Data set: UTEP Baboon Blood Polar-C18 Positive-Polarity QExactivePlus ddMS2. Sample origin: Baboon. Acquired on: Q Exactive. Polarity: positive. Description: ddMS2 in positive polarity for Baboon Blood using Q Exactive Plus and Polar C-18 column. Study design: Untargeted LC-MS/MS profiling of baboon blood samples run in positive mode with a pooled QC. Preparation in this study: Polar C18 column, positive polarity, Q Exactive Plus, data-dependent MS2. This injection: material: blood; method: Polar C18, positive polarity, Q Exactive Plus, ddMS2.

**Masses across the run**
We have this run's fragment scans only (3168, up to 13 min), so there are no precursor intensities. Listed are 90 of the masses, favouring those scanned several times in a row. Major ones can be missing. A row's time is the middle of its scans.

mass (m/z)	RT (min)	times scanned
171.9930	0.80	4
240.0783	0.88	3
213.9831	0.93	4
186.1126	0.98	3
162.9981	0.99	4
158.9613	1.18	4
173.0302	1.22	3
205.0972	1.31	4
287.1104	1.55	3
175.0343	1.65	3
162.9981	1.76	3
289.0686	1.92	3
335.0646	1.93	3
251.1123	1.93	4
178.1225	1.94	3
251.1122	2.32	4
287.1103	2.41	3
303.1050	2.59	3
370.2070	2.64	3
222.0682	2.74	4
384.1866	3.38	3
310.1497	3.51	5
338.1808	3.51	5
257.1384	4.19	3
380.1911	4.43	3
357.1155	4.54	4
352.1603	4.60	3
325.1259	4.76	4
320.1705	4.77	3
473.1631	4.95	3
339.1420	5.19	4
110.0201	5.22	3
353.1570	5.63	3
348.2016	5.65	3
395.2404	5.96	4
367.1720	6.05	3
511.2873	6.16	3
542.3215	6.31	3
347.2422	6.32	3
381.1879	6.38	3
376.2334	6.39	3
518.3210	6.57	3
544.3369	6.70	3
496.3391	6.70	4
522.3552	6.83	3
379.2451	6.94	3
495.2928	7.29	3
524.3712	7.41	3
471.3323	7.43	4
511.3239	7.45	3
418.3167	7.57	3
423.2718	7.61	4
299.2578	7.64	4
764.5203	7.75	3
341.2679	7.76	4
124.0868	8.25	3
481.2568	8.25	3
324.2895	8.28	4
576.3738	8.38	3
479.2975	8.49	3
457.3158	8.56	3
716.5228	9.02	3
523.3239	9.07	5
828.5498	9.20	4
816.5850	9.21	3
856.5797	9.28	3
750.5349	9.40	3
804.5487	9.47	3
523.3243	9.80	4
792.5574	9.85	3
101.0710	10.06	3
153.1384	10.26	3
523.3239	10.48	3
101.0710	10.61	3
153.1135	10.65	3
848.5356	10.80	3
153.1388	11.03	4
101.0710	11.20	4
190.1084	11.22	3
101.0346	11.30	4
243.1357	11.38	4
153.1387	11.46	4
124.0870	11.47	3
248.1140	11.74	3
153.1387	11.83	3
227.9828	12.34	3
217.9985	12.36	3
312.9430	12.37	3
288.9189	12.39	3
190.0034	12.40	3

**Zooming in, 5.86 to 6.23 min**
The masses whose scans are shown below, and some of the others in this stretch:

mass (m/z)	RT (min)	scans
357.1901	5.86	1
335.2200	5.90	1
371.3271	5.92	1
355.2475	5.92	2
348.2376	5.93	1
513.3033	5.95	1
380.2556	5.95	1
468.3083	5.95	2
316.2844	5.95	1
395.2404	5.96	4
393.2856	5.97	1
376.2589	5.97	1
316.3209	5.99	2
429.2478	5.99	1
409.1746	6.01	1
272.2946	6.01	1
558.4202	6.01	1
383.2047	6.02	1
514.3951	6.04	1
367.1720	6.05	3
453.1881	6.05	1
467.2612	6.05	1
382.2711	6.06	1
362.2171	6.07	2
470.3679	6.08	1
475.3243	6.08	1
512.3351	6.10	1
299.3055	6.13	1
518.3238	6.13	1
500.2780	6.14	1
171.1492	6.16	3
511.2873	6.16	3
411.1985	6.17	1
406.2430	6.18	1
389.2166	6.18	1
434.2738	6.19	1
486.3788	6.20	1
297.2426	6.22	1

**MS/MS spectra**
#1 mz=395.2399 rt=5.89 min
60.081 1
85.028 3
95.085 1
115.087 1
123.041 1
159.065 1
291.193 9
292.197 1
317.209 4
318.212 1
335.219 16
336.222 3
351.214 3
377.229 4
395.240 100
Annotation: Assigned product ions: 377.229 C20H34NaO5+, 335.219 C18H32NaO4+, 317.209 C18H30NaO3+, 291.193 C16H28NaO3+. Likely formula C20H36O6 ([M+Na]+, ion C20H36NaO6+). Estimated probability 0.97.

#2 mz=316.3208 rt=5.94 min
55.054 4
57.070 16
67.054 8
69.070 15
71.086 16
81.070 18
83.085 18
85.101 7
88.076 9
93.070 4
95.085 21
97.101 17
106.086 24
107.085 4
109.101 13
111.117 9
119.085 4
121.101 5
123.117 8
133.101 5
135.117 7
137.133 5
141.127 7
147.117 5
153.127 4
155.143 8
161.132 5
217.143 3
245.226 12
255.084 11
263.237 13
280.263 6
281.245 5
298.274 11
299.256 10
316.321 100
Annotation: Assigned ions: 95.085 C7H11+, 83.085 C6H11+, 81.070 C6H9+. Composition C19H42NO2+; not identified further. Estimated probability 0.91.

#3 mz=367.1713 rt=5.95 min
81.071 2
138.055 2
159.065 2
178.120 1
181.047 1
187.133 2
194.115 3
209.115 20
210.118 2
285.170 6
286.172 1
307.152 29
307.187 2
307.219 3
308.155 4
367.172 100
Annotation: Best ion formula, uncertain: C17H28NaO7+.

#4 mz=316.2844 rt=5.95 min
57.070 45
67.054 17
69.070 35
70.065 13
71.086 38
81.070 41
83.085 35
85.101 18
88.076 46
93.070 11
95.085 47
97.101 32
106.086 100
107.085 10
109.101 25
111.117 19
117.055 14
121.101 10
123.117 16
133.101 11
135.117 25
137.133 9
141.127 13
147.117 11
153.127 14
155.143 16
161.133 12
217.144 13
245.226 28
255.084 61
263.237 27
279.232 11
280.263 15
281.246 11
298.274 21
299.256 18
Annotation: Assigned product ions: 95.085 C7H11+, 81.070 C6H9+, 71.086 C5H11+, 57.070 C4H9+. Composition C18H38NO3+; not identified further. Estimated probability 1.00.

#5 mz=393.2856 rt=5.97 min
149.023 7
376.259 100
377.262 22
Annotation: Precursor loses NH3 to 376.259. Assigned product ions: 376.259 C21H34N3O3+, 149.023 C8H5O3+. Best ion formula, uncertain: C21H37N4O3+. Estimated probability 0.64.
Structure candidates for C21H33N3O3 [M+NH4]+, most likely first: CC(C)(C)C(=O)Nc1cc(NC(=O)C(C)(C)C)cc(NC(=O)C(C)(C)C)c1: 0.25 | other: 0.75

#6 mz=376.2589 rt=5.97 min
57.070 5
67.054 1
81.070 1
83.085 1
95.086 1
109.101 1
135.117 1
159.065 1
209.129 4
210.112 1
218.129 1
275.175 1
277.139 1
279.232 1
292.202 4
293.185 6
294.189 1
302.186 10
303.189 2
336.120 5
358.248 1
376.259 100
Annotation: Precursor loses H2O to 358.248. Fragment formulas: 358.248 C21H32N3O2+, 302.186 C17H24N3O2+, 292.202 C16H26N3O2+, 275.175 C16H23N2O2+, 209.129 C11H17N2O2+, 57.070 C4H9+. [M+H]+ of C21H33N3O3, probably CC(C)(C)C(=O)Nc1cc(NC(=O)C(C)(C)C)cc(NC(=O)C(C)(C)C)c1. Estimated probability 0.74.
Structure candidates for C21H33N3O3 [M+H]+, most likely first: CC(C)(C)C(=O)Nc1cc(NC(=O)C(C)(C)C)cc(NC(=O)C(C)(C)C)c1: 0.74 | other: 0.26

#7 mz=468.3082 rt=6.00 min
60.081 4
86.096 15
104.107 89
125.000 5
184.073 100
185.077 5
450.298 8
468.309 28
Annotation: Assigned product ions: 450.298 C22H45NO6P+, 184.073 C5H15NO4P+, 125.000 C2H6O4P+, 104.107 C5H14NO+, 86.096 C5H12N+, 60.081 C3H10N+. Level 3: LPC 14:0 | C22H46NO7P | [M+H]+.

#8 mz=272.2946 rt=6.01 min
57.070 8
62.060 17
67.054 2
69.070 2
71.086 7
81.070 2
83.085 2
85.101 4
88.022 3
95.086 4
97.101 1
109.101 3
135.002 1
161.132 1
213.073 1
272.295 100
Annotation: Assigned ions: 62.060 C2H8NO+, 57.070 C4H9+. Likely formula C17H37NO ([M+H]+, ion C17H38NO+). Estimated probability 0.96.

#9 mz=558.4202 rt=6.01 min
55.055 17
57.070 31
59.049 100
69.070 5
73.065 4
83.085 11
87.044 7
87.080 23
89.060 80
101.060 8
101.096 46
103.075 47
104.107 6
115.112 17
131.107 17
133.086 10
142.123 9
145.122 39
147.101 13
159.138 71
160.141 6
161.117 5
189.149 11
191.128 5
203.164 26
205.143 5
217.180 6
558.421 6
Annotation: Fragments: 159.138 C9H19O2+, 89.060 C4H9O2+, 59.049 C3H7O+. Likely formula C27H56O10 ([M+NH4]+, ion C27H60NO10+). Estimated probability 0.96. Likely class: Organooxygen compounds.

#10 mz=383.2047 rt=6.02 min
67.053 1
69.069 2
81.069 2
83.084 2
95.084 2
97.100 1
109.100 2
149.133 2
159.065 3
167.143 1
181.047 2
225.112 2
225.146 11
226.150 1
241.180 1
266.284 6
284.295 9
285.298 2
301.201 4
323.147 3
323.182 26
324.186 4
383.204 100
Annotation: Assigned ions: 323.182 C16H28NaO5+, 301.201 C16H29O5+, 225.146 C11H22NaO3+. Best ion formula, uncertain: C18H32NaO7+.

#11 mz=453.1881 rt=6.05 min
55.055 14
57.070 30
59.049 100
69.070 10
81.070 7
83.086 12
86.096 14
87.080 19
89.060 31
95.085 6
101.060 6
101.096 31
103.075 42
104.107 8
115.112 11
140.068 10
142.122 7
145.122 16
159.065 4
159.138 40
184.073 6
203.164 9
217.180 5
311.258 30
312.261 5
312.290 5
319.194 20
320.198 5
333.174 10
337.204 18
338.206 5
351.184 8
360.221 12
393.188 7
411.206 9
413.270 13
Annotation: Fragments with one fitting formula: 159.138 C9H19O2+, 103.075 C5H11O2+, 101.096 C6H13O+, 89.060 C4H9O2+, 59.049 C3H7O+.

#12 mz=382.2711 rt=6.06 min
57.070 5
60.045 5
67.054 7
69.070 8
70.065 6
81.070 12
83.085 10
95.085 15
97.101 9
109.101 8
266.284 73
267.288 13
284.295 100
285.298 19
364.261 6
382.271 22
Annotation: Losses: H2O (water) to 364.261, H3O4P (phosphoric acid) to 284.295. Level 3: C18H40NO5P | [M+H]+ | SPBP 18:0;O2 or isomer. Compound class: sphingoid base phosphate.

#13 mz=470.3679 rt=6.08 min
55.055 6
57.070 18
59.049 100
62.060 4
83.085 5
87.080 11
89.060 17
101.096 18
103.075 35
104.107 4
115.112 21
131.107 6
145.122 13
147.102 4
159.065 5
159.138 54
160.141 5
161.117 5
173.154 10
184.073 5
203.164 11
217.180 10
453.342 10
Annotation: Assigned ions: 159.138 C9H19O2+, 115.112 C7H15O+, 103.075 C5H11O2+, 59.049 C3H7O+. Likely formula C23H48O8 ([M+NH4]+, ion C23H52NO8+). Estimated probability 0.96.
Structure candidates for C23H48O8 [M+NH4]+, most likely first: CCCCOCCCOCCOCCOCCOCCOCCOCCOCCCC (in silico): 0.08 | CCCCCOCCOCCOCCOCCOCCOCCOCCOCCCC: 0.04 | other: 0.88

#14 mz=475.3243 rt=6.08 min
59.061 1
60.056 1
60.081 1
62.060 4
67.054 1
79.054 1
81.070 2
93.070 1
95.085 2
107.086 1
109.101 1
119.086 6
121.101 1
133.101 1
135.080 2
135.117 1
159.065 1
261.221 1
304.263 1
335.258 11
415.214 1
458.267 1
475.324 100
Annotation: Comes out with scan 13, and together they fit one molecule, C23H48O8, as [M+NH4]+ there and [M+Na]+ here. That would make the ion C23H48NaO8+.

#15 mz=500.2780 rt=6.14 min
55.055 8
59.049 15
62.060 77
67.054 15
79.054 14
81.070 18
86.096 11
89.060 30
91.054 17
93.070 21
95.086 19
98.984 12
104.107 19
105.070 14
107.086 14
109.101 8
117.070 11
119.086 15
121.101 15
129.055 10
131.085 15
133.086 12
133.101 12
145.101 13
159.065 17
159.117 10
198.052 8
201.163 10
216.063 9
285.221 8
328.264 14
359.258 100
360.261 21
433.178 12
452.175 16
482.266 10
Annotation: Assigned ions: 359.258 C23H35O3+, 104.107 C5H14NO+, 95.086 C7H11+, 93.070 C7H9+, 81.070 C6H9+, 62.060 C2H8NO+. Composition C25H43NO7P+; not identified further. Estimated probability 1.00.

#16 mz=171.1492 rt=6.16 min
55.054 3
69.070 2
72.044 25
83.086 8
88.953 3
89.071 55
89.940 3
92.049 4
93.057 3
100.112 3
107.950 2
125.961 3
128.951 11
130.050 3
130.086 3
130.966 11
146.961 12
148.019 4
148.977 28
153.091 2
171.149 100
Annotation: Peaks explained: 92.049 C6H6N+, 89.071 C3H9N2O+, 83.086 C6H11+, 72.044 C3H6NO+. Likely formula C9H18N2O ([M+H]+, ion C9H19N2O+). Estimated probability 0.92.
Structure candidates for C9H18N2O [M+H]+, most likely first: 3-Cyclohexyl-1,1-dimethylurea, CN(C)C(=O)NC1CCCCC1: 0.26 | other: 0.74

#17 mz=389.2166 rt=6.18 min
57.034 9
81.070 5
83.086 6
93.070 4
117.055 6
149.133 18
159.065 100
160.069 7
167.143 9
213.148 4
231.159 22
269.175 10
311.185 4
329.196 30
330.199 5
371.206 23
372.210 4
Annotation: Peaks explained: 371.206 C19H31O7+, 329.196 C17H29O6+, 159.065 C7H11O4+. Composition C19H33O8+; not identified further. Estimated probability 1.00.

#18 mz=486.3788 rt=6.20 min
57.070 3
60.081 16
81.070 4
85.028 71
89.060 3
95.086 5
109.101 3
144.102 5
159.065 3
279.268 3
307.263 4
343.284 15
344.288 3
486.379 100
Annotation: Peaks explained: 343.284 C20H39O4+, 307.263 C20H35O2+, 144.102 C7H14NO2+, 95.086 C7H11+, 85.028 C4H5O2+, 60.081 C3H10N+. [M+H]+ of CAR 20:1;O2, C27H51NO6 (rule-based lipid annotation).

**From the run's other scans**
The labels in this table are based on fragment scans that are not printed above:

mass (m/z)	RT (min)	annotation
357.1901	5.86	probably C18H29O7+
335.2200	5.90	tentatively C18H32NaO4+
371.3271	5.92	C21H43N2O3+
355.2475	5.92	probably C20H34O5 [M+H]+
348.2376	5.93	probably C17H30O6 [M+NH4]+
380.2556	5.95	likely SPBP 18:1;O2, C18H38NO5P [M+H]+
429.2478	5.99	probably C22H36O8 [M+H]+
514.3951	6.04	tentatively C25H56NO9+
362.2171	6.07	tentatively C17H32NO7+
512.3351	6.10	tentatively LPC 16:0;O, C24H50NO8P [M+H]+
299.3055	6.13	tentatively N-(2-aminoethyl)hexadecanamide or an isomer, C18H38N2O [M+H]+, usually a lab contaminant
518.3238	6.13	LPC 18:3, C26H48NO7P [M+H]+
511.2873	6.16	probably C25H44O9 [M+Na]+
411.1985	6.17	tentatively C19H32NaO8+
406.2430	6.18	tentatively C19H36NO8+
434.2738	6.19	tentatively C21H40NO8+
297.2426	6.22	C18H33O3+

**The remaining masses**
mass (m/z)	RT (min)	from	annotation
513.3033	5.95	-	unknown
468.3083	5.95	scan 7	LPC 14:0, C22H46NO7P [M+H]+
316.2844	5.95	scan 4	C18H38NO3+
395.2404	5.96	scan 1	probably C20H36O6 [M+Na]+
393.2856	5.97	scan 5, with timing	probably [M+NH4]+ of the molecule that gives 376.2589 (C21H33N3O3), usually a lab contaminant
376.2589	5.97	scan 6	likely CC(C)(C)C(=O)Nc1cc(NC(=O)C(C)(C)C)cc(NC(=O)C(C)(C)C)c1, C21H33N3O3 [M+H]+, usually a lab contaminant
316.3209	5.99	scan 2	C19H42NO2+
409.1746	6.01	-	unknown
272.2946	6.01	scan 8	probably C17H37NO [M+H]+
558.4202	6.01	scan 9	probably C27H56O10 [M+NH4]+
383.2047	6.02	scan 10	tentatively C18H32NaO7+
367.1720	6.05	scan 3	tentatively C17H28NaO7+
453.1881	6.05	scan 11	unknown
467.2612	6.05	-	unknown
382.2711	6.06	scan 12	tentatively SPBP 18:0;O2 or an isomer, C18H40NO5P [M+H]+
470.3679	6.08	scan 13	probably C23H48O8 [M+NH4]+
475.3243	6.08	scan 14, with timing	probably [M+Na]+ of the molecule that gives 470.3679 (C23H48O8)
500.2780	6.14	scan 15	C25H43NO7P+
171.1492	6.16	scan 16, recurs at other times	probably C9H18N2O [M+H]+ (perhaps background, or a peak's tail)
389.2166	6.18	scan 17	C19H33O8+
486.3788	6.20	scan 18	CAR 20:1;O2, C27H51NO6 [M+H]+

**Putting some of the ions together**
- At 5.97 min, 2 masses probably come from one molecule, likely CC(C)(C)C(=O)Nc1cc(NC(=O)C(C)(C)C)cc(NC(=O)C(C)(C)C)c1 (C21H33N3O3), usually a lab contaminant: 376.2589 [M+H]+ and 393.2856 [M+NH4]+.
- At 6.08 min, 2 masses probably come from one molecule, C23H48O8: 470.3679 [M+NH4]+ and 475.3243 [M+Na]+.